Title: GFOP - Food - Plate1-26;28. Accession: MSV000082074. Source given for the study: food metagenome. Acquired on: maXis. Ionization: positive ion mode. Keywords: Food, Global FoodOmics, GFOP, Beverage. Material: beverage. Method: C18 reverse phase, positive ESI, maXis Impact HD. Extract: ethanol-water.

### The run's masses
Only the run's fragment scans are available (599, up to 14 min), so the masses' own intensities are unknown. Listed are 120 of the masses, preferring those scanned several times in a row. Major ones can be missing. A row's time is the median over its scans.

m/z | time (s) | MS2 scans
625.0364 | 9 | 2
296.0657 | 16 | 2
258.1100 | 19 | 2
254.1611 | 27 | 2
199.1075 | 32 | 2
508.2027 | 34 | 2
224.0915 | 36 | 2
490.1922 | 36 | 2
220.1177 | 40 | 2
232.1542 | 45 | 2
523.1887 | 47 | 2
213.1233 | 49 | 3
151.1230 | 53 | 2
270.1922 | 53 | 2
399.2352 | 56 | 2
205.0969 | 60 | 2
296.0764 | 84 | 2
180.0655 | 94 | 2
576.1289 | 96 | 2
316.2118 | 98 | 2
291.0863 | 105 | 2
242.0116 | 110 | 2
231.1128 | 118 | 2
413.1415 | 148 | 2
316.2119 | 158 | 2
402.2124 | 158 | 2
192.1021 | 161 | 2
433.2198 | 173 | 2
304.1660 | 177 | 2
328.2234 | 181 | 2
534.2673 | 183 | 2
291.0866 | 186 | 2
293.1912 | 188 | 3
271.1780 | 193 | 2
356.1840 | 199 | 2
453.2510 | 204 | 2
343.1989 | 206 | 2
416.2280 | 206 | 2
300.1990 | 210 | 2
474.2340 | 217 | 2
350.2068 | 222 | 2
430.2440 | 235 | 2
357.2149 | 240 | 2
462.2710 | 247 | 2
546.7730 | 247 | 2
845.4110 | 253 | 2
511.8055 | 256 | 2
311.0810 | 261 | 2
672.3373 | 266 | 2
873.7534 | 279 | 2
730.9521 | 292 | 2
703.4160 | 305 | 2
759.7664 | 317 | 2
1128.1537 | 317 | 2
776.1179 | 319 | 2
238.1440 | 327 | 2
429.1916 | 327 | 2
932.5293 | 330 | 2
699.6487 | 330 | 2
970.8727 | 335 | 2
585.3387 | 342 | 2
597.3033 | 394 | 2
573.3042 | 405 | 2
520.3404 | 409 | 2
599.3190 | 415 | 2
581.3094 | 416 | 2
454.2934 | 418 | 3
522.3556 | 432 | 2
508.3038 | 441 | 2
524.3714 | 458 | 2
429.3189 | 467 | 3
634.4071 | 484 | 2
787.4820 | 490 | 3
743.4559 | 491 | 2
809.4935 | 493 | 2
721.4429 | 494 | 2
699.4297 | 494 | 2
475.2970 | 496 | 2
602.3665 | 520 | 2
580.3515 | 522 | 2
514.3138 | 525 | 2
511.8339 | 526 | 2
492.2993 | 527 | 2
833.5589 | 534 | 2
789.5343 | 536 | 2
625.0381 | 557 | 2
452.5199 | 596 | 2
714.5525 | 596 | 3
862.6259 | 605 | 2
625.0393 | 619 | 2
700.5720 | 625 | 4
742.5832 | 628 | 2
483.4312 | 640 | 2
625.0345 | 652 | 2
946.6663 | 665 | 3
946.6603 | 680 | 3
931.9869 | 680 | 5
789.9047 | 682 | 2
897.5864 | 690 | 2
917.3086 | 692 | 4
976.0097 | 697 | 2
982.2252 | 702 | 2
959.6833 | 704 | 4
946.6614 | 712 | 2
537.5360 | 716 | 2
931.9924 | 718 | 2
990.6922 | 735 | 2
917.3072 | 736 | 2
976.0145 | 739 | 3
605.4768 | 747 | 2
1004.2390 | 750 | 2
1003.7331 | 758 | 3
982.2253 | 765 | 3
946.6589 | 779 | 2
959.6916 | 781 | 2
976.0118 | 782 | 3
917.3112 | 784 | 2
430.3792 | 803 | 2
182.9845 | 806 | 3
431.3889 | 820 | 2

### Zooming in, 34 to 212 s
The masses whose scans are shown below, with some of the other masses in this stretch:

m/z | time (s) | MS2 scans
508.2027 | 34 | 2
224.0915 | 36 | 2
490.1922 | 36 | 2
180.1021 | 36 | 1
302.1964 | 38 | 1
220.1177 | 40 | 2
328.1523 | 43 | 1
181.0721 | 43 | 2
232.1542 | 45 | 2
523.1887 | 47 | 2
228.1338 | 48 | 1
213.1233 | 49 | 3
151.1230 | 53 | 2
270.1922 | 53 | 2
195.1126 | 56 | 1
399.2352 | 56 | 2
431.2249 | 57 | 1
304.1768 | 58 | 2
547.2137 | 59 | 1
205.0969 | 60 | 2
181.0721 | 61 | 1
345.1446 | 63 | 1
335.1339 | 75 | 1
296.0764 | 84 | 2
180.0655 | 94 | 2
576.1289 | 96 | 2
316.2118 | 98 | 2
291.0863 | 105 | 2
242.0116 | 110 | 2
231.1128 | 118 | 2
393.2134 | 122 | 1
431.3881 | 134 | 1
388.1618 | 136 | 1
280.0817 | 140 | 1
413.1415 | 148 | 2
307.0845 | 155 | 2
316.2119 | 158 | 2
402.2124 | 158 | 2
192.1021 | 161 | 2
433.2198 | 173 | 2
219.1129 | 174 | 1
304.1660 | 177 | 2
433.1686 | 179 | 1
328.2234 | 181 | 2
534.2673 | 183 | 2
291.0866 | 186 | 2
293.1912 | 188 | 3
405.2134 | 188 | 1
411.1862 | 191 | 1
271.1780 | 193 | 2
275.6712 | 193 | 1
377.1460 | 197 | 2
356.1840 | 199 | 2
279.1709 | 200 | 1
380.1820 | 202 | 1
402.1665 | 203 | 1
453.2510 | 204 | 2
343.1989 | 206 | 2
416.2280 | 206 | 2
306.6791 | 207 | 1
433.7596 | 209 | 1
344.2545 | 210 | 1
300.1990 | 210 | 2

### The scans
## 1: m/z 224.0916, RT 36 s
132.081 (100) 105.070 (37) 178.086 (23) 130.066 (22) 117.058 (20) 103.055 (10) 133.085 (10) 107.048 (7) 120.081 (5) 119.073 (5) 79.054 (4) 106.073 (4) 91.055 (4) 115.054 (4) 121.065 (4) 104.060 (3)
[M+H]+ of C11H13NO4; best candidate, uncertain: 2-(carboxymethylamino)-3-phenylpropanoic acid, O=C(O)CNC(Cc1ccccc1)C(=O)O. Likely class: Carboxylic acids and derivatives.
Chance of each structure for C11H13NO4 [M+H]+:
  2-(carboxymethylamino)-3-phenylpropanoic acid, O=C(O)CNC(Cc1ccccc1)C(=O)O, p=0.61
  not listed, p=0.39
Peak assignments:
  m/z 178.086 C10H12NO2+
  m/z 132.081 C9H10N+
  m/z 130.066 C9H8N+
  m/z 120.081 C8H10N+
  m/z 117.058 C8H7N+•
  m/z 107.048 C7H7O+
  m/z 105.070 C8H9+
  m/z 103.055 C8H7+
  m/z 91.055 C7H7+
  m/z 79.054 C6H7+

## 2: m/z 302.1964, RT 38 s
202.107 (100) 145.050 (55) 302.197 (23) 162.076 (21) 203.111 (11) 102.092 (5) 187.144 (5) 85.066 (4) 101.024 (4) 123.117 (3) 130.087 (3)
[M+H]+ of C15H27NO5, probably CC1(C)CC(O)CC(C)(C)N1CCOC(=O)CCC(=O)O.
Chance of each structure for C15H27NO5 [M+H]+:
  CC1(C)CC(O)CC(C)(C)N1CCOC(=O)CCC(=O)O, p=0.72
  not listed, p=0.28
Peak assignments:
  m/z 302.197 C15H28NO5+ (precursor)
  m/z 202.107 C9H16NO4+
  m/z 162.076 C6H12NO4+
  m/z 145.050 C6H9O4+ from *CCOC(=O)CCC(=O)O
  m/z 102.092 C5H12NO+

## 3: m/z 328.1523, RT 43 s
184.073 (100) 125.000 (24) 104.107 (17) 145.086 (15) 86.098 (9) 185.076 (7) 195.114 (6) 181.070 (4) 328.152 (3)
Likely formula C12H26NO7P ([M+H]+, ion C12H27NO7P+). Likely class: Glycerophospholipids.
Peak assignments:
  m/z 328.152 C12H27NO7P+ (precursor)
  m/z 195.114 C8H20O3P+
  m/z 184.073 C5H15NO4P+
  m/z 145.086 C7H13O3+
  m/z 125.000 C2H6O4P+
  m/z 104.107 C5H14NO+

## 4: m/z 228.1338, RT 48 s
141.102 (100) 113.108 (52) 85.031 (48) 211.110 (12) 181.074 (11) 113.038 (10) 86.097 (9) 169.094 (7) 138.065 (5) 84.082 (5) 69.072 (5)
Ion formula probably C10H18N3O3+. Another ion of the same compound would help confirm this.
Peak assignments:
  m/z 181.074 C9H11NO3+•
  m/z 141.102 C7H13N2O+
  m/z 113.108 C6H13N2+
  m/z 86.097 C5H12N+

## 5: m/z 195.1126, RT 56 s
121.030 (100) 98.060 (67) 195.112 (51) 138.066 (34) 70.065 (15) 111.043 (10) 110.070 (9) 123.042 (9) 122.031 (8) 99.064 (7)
Composition C10H15N2O2+; not identified further. A better scan would help confirm this.

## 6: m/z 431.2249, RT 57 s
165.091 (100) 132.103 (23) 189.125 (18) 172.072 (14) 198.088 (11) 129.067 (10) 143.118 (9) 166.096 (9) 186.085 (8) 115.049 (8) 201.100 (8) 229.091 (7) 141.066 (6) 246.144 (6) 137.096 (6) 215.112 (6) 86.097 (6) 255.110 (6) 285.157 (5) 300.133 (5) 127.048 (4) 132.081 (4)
Likely formula C17H30N6O7 ([M+H]+, ion C17H31N6O7+). A better scan would help confirm this.
Chance of each structure for C17H30N6O7 [M+H]+:
  CC(C)CC(NC(=O)CNC(=O)CNC(=O)CNC(=O)CNC(=O)C(C)N)C(=O)O (in silico), p=0.12
  not listed, p=0.88
Peak assignments:
  m/z 246.144 C10H20N3O4+
  m/z 198.088 C8H12N3O3+
  m/z 172.072 C6H10N3O3+
  m/z 165.091 C10H13O2+
  m/z 143.118 C7H15N2O+
  m/z 141.066 C6H9N2O2+
  m/z 137.096 C9H13O+
  m/z 132.081 C9H10N+
  m/z 129.067 C5H9N2O2+
  m/z 115.049 C4H7N2O2+
  m/z 86.097 C5H12N+

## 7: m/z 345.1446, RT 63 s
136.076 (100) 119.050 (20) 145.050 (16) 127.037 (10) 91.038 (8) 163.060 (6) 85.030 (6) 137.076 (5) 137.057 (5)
[M+H]+ of C18H20N2O5; a weak lead is Tyr-Tyr, NC(Cc1ccc(O)cc1)C(=O)NC(Cc1ccc(O)cc1)C(=O)O or something close to it. Likely class: Carboxylic acids and derivatives.
Peak assignments:
  m/z 163.060 C6H11O5+
  m/z 145.050 C6H9O4+
  m/z 137.057 C3H9N2O4+
  m/z 136.076 C8H10NO+
  m/z 119.050 C8H7O+
  m/z 91.038 C3H7O3+

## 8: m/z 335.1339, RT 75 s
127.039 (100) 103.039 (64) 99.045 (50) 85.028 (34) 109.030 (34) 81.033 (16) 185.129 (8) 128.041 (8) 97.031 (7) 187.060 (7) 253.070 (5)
Likely formula C14H22O9 ([M+H]+, ion C14H23O9+).
Peak assignments:
  m/z 253.070 C12H13O6+
  m/z 187.060 C8H11O5+
  m/z 127.039 C6H7O3+
  m/z 103.039 C4H7O3+
  m/z 99.045 C5H7O2+
  m/z 85.028 C4H5O2+
  m/z 81.033 C5H5O+

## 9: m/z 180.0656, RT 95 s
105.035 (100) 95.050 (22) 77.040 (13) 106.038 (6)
Composition C9H10NO3+; not identified further. A better scan would help confirm this. Much of the strong signal is not assigned to this ion.

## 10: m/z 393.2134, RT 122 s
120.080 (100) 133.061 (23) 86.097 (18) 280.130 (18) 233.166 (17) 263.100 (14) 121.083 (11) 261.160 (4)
[M+H]+ of C19H28N4O5; a weak lead is Leu-Phe-Asn, CC(C)CC(N)C(=O)NC(Cc1ccccc1)C(=O)NC(CC(N)=O)C(=O)O or something close to it. Likely class: Polypeptides.
Chance of each structure for C19H28N4O5 [M+H]+:
  Leu-Phe-Asn, CC(C)CC(N)C(=O)NC(Cc1ccccc1)C(=O)NC(CC(N)=O)C(=O)O, p=0.08
  Ile-Phe-Asn, CCC(C)C(N)C(=O)NC(Cc1ccccc1)C(=O)NC(CC(N)=O)C(=O)O, p=0.04
  not listed, p=0.88
Peak assignments:
  m/z 280.130 C13H18N3O4+
  m/z 261.160 C15H21N2O2+
  m/z 233.166 C14H21N2O+
  m/z 133.061 C4H9N2O3+
  m/z 120.080 C8H10N+
  m/z 86.097 C5H12N+

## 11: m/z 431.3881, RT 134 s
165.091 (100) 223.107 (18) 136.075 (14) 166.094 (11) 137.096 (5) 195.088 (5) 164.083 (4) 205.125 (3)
Tentative formulas, best first: C29H51O2+ 0.60. Top candidate: [M+H]+ of C29H50O2. Under C29H51O2+: fragments: 165.091 C10H13O2+, 137.096 C9H13O+. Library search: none.

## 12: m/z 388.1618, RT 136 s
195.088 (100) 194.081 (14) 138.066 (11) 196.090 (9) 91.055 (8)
Fragments with one fitting formula: 138.066 C6H8N3O+, 91.055 C7H7+. No confident formula. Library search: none.

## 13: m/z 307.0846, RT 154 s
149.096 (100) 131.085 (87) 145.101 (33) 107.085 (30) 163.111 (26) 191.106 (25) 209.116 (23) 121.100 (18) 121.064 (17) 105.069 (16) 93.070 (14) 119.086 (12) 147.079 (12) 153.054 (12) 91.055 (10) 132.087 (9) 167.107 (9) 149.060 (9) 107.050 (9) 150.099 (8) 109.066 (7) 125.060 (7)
Ion formula probably C12H19O7S+.
Chance of each structure for C12H18O7S [M+H]+:
  Sulfo jasmonate, O=C(O)CC1CCC(=O)C1CC=CCCOS(=O)(=O)O, p=0.23
  CC(C=CCC1C(=O)CCC1CC(=O)O)OS(=O)(=O)O, p=0.06
  not listed, p=0.71
Peak assignments:
  m/z 167.107 C10H15O2+
  m/z 163.111 C11H15O+
  m/z 153.054 C8H9O3+
  m/z 149.096 C10H13O+
  m/z 149.060 C9H9O2+
  m/z 145.101 C11H13+
  m/z 131.085 C10H11+
  m/z 125.060 C7H9O2+
  m/z 121.064 C8H9O+
  m/z 119.086 C9H11+
  m/z 109.066 C7H9O+
  m/z 107.085 C8H11+
  m/z 107.050 C7H7O+
  m/z 105.069 C8H9+
  m/z 93.070 C7H9+

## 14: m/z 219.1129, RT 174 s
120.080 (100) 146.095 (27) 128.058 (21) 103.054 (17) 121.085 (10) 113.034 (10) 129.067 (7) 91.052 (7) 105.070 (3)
Likely formula C12H14N2O2 ([M+H]+, ion C12H15N2O2+). Likely class: Carboxylic acids and derivatives. A better scan would help confirm this.
Chance of each structure for C12H14N2O2 [M+H]+:
  Cyclo(L-Phe-Ala), CC1NC(=O)C(Cc2ccccc2)NC1=O, p=0.23
  not listed, p=0.77
Peak assignments:
  m/z 120.080 C8H10N+
  m/z 113.034 C4H5N2O2+
  m/z 103.054 C8H7+

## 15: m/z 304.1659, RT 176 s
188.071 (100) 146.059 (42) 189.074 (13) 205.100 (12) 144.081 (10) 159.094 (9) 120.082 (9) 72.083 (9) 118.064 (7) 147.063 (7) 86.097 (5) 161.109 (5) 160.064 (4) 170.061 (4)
[M+H]+ of C16H21N3O3; a weak lead is tryptophylvaline, CC(C)C(NC(=O)C(N)Cc1c[nH]c2ccccc12)C(=O)O or something close to it. Likely class: Carboxylic acids and derivatives. A better scan would help confirm this.
Peak assignments:
  m/z 188.071 C11H10NO2+
  m/z 146.059 C9H8NO+
  m/z 144.081 C10H10N+
  m/z 120.082 C8H10N+
  m/z 86.097 C5H12N+

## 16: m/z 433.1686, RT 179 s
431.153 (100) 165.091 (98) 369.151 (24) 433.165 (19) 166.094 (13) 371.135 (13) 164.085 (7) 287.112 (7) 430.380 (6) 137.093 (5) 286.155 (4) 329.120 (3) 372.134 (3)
Composition C17H30NaO11+; not identified further. Another ion of the same compound would help confirm this.

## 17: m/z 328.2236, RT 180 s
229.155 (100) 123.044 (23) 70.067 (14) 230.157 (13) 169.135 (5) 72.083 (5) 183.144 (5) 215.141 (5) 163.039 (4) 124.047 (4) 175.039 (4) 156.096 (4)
[M+H]+ of C16H29N3O4; a weak lead is Ile-Pro-Val, CCC(C)C(N)C(=O)N1CCCC1C(=O)NC(C(=O)O)C(C)C or something close to it. Likely class: Carboxylic acids and derivatives.
Peak assignments:
  m/z 229.155 C11H21N2O3+
  m/z 163.039 C9H7O3+
  m/z 123.044 C7H7O2+

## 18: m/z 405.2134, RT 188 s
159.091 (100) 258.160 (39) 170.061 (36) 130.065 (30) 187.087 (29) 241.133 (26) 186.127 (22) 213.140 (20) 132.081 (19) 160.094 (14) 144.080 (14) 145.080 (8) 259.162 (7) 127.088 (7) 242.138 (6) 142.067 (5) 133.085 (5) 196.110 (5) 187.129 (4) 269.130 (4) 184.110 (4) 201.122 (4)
[M+H]+ of C20H28N4O5; a weak lead is CC(C)C(NC(=O)C(N)Cc1c[nH]c2ccccc12)C(=O)NC(C(=O)O)C(C)O or something close to it.
Peak assignments:
  m/z 269.130 C16H17N2O2+
  m/z 258.160 C15H20N3O+
  m/z 241.133 C15H17N2O+
  m/z 187.087 C11H11N2O+
  m/z 186.127 C13H16N+
  m/z 170.061 C11H8NO+
  m/z 159.091 C10H11N2+
  m/z 144.080 C10H10N+
  m/z 132.081 C9H10N+
  m/z 130.065 C9H8N+

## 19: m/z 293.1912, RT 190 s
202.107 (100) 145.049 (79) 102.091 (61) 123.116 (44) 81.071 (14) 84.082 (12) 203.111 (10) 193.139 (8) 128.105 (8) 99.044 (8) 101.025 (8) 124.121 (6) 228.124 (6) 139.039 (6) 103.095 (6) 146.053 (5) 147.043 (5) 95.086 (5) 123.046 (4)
Fragments with one fitting formula: 123.116 C9H15+, 102.091 C5H12NO+. No confident formula. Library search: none.

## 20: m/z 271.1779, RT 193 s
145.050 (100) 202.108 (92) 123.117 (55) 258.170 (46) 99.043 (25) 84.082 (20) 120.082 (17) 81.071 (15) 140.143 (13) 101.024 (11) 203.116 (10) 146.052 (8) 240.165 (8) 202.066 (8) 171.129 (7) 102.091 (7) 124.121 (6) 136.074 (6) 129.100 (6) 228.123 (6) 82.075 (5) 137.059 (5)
Precursor loses C5H8 to 203.116. Fragments with one fitting formula: 140.143 C9H18N+, 123.117 C9H15+. No confident formula. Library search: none.

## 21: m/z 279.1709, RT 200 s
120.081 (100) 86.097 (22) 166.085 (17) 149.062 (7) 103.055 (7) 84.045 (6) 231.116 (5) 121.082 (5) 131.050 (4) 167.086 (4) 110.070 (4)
[M+H]+ of C15H22N2O3; a weak lead is H-Phe-Leu-OH, CC(C)CC(NC(=O)C(N)Cc1ccccc1)C(=O)O or something close to it. Likely class: Carboxylic acids and derivatives.
Peak assignments:
  m/z 131.050 C9H7O+
  m/z 120.081 C8H10N+
  m/z 103.055 C8H7+
  m/z 86.097 C5H12N+
  m/z 84.045 C4H6NO+

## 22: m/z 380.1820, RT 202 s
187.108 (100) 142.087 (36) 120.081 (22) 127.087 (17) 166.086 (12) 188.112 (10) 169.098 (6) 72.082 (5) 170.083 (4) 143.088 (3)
[M+H]+ of C18H25N3O6; a weak lead is Asp-Val-Phe, CC(C)C(NC(=O)C(N)CC(=O)O)C(=O)NC(Cc1ccccc1)C(=O)O or something close to it. Likely class: Polypeptides.
Peak assignments:
  m/z 187.108 C8H15N2O3+
  m/z 169.098 C8H13N2O2+
  m/z 166.086 C9H12NO2+
  m/z 142.087 C7H12NO2+
  m/z 127.087 C6H11N2O+
  m/z 120.081 C8H10N+

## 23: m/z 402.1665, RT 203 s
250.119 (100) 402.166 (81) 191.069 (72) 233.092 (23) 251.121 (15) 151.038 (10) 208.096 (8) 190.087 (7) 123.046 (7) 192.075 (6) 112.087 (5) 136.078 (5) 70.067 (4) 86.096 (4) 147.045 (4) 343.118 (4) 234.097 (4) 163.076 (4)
Likely formula C20H23N3O6 ([M+H]+, ion C20H24N3O6+).
Peak assignments:
  m/z 402.166 C20H24N3O6+ (precursor)
  m/z 250.119 C12H16N3O3+
  m/z 233.092 C12H13N2O3+
  m/z 208.096 C11H14NO3+
  m/z 190.087 C11H12NO2+
  m/z 112.087 C5H10N3+
  m/z 86.096 C5H12N+

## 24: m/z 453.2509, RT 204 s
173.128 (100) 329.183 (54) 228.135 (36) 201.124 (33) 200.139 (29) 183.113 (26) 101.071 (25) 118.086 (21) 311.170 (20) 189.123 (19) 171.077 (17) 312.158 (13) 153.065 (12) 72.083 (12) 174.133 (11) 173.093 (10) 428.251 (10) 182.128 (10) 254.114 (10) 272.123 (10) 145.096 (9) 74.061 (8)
Fragments with one fitting formula: 171.077 C7H11N2O3+, 118.086 C5H12NO2+, 101.071 C4H9N2O+. No confident formula. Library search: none.

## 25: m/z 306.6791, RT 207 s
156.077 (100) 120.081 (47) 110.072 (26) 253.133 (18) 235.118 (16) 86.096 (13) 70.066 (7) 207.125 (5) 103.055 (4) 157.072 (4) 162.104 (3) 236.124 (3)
Fragments with one fitting formula: 86.096 C5H12N+, 70.066 C4H8N+. No confident formula. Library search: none.

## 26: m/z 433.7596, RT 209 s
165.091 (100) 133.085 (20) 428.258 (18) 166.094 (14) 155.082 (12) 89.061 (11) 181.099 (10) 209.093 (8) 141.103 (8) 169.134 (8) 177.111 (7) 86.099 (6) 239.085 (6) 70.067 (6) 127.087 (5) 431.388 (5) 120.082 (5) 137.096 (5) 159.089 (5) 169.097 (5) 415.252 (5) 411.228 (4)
Fragments with one fitting formula: 169.134 C9H17N2O+, 165.091 C10H13O2+, 155.082 C7H11N2O2+, 141.103 C7H13N2O+, 127.087 C6H11N2O+. No confident formula. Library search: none.

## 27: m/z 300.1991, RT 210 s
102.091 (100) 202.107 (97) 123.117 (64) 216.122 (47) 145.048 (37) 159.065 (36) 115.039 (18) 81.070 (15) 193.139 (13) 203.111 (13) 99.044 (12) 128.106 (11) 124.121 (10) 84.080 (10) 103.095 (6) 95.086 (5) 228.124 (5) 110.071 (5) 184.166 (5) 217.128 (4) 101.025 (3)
Reads as magnesium adduct ion (MgC12H31NO4Na+).

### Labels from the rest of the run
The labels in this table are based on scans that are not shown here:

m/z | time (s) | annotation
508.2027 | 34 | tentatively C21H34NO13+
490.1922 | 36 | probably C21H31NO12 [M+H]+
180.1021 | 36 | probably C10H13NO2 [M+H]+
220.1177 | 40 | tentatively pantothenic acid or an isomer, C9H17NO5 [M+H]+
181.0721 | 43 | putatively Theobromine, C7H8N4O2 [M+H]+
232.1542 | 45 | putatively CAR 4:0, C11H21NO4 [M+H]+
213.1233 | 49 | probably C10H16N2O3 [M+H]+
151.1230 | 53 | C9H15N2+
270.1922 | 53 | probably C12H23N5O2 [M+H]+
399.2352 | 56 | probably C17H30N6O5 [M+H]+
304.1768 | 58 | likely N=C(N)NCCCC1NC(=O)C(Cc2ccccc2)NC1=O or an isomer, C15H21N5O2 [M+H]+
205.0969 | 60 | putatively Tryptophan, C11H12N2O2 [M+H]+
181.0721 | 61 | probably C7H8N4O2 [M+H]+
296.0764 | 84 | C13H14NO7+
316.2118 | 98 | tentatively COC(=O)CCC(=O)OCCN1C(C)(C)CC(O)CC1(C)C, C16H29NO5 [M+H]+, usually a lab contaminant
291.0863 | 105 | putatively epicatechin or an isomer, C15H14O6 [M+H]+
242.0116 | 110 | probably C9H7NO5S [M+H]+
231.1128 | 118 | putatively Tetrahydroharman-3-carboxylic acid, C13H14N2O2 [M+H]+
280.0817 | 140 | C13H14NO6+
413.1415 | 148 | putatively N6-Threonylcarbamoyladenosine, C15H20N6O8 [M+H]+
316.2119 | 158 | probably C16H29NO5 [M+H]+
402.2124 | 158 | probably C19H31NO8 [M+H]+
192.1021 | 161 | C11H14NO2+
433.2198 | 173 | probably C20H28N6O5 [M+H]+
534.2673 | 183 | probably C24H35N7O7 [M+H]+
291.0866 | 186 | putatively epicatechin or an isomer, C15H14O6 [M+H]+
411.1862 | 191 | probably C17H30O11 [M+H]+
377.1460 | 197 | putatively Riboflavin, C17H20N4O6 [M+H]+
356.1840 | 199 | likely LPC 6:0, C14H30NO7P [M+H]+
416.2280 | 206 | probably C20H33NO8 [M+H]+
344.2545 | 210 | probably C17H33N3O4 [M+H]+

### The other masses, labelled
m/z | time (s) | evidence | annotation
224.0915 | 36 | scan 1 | tentatively 2-(carboxymethylamino)-3-phenylpropanoic acid, C11H13NO4 [M+H]+
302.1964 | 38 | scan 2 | likely CC1(C)CC(O)CC(C)(C)N1CCOC(=O)CCC(=O)O, C15H27NO5 [M+H]+, usually a lab contaminant
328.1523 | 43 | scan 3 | probably C12H26NO7P [M+H]+
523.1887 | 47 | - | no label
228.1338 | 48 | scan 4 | tentatively C10H18N3O3+
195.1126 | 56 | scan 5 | probably C10H15N2O2+
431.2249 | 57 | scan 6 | probably C17H30N6O7 [M+H]+
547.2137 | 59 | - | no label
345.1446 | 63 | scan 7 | tentatively Tyr-Tyr or an isomer, C18H20N2O5 [M+H]+
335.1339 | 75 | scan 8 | probably C14H22O9 [M+H]+
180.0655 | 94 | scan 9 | probably C9H10NO3+ (the spectrum may be mixed)
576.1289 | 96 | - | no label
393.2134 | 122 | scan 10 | tentatively Leu-Phe-Asn or an isomer, C19H28N4O5 [M+H]+
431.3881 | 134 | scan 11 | no label
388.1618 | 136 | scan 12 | no label
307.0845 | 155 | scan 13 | tentatively C12H19O7S+
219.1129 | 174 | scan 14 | probably C12H14N2O2 [M+H]+
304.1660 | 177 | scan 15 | tentatively tryptophylvaline or an isomer, C16H21N3O3 [M+H]+
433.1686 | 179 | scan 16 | probably C17H30NaO11+
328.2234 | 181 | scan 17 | tentatively Ile-Pro-Val or an isomer, C16H29N3O4 [M+H]+
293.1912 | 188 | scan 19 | no label
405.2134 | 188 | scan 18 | tentatively CC(C)C(NC(=O)C(N)Cc1c[nH]c2ccccc12)C(=O)NC(C(=O)O)C(C)O or an isomer, C20H28N4O5 [M+H]+
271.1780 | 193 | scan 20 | no label
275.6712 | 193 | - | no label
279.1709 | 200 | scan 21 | tentatively H-Phe-Leu-OH or an isomer, C15H22N2O3 [M+H]+
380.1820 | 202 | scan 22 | tentatively Asp-Val-Phe or an isomer, C18H25N3O6 [M+H]+
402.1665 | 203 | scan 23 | probably C20H23N3O6 [M+H]+
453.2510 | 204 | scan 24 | no label
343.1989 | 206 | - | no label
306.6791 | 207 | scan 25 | no label
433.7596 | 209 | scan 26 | no label
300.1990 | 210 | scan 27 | probably a magnesium adduct ion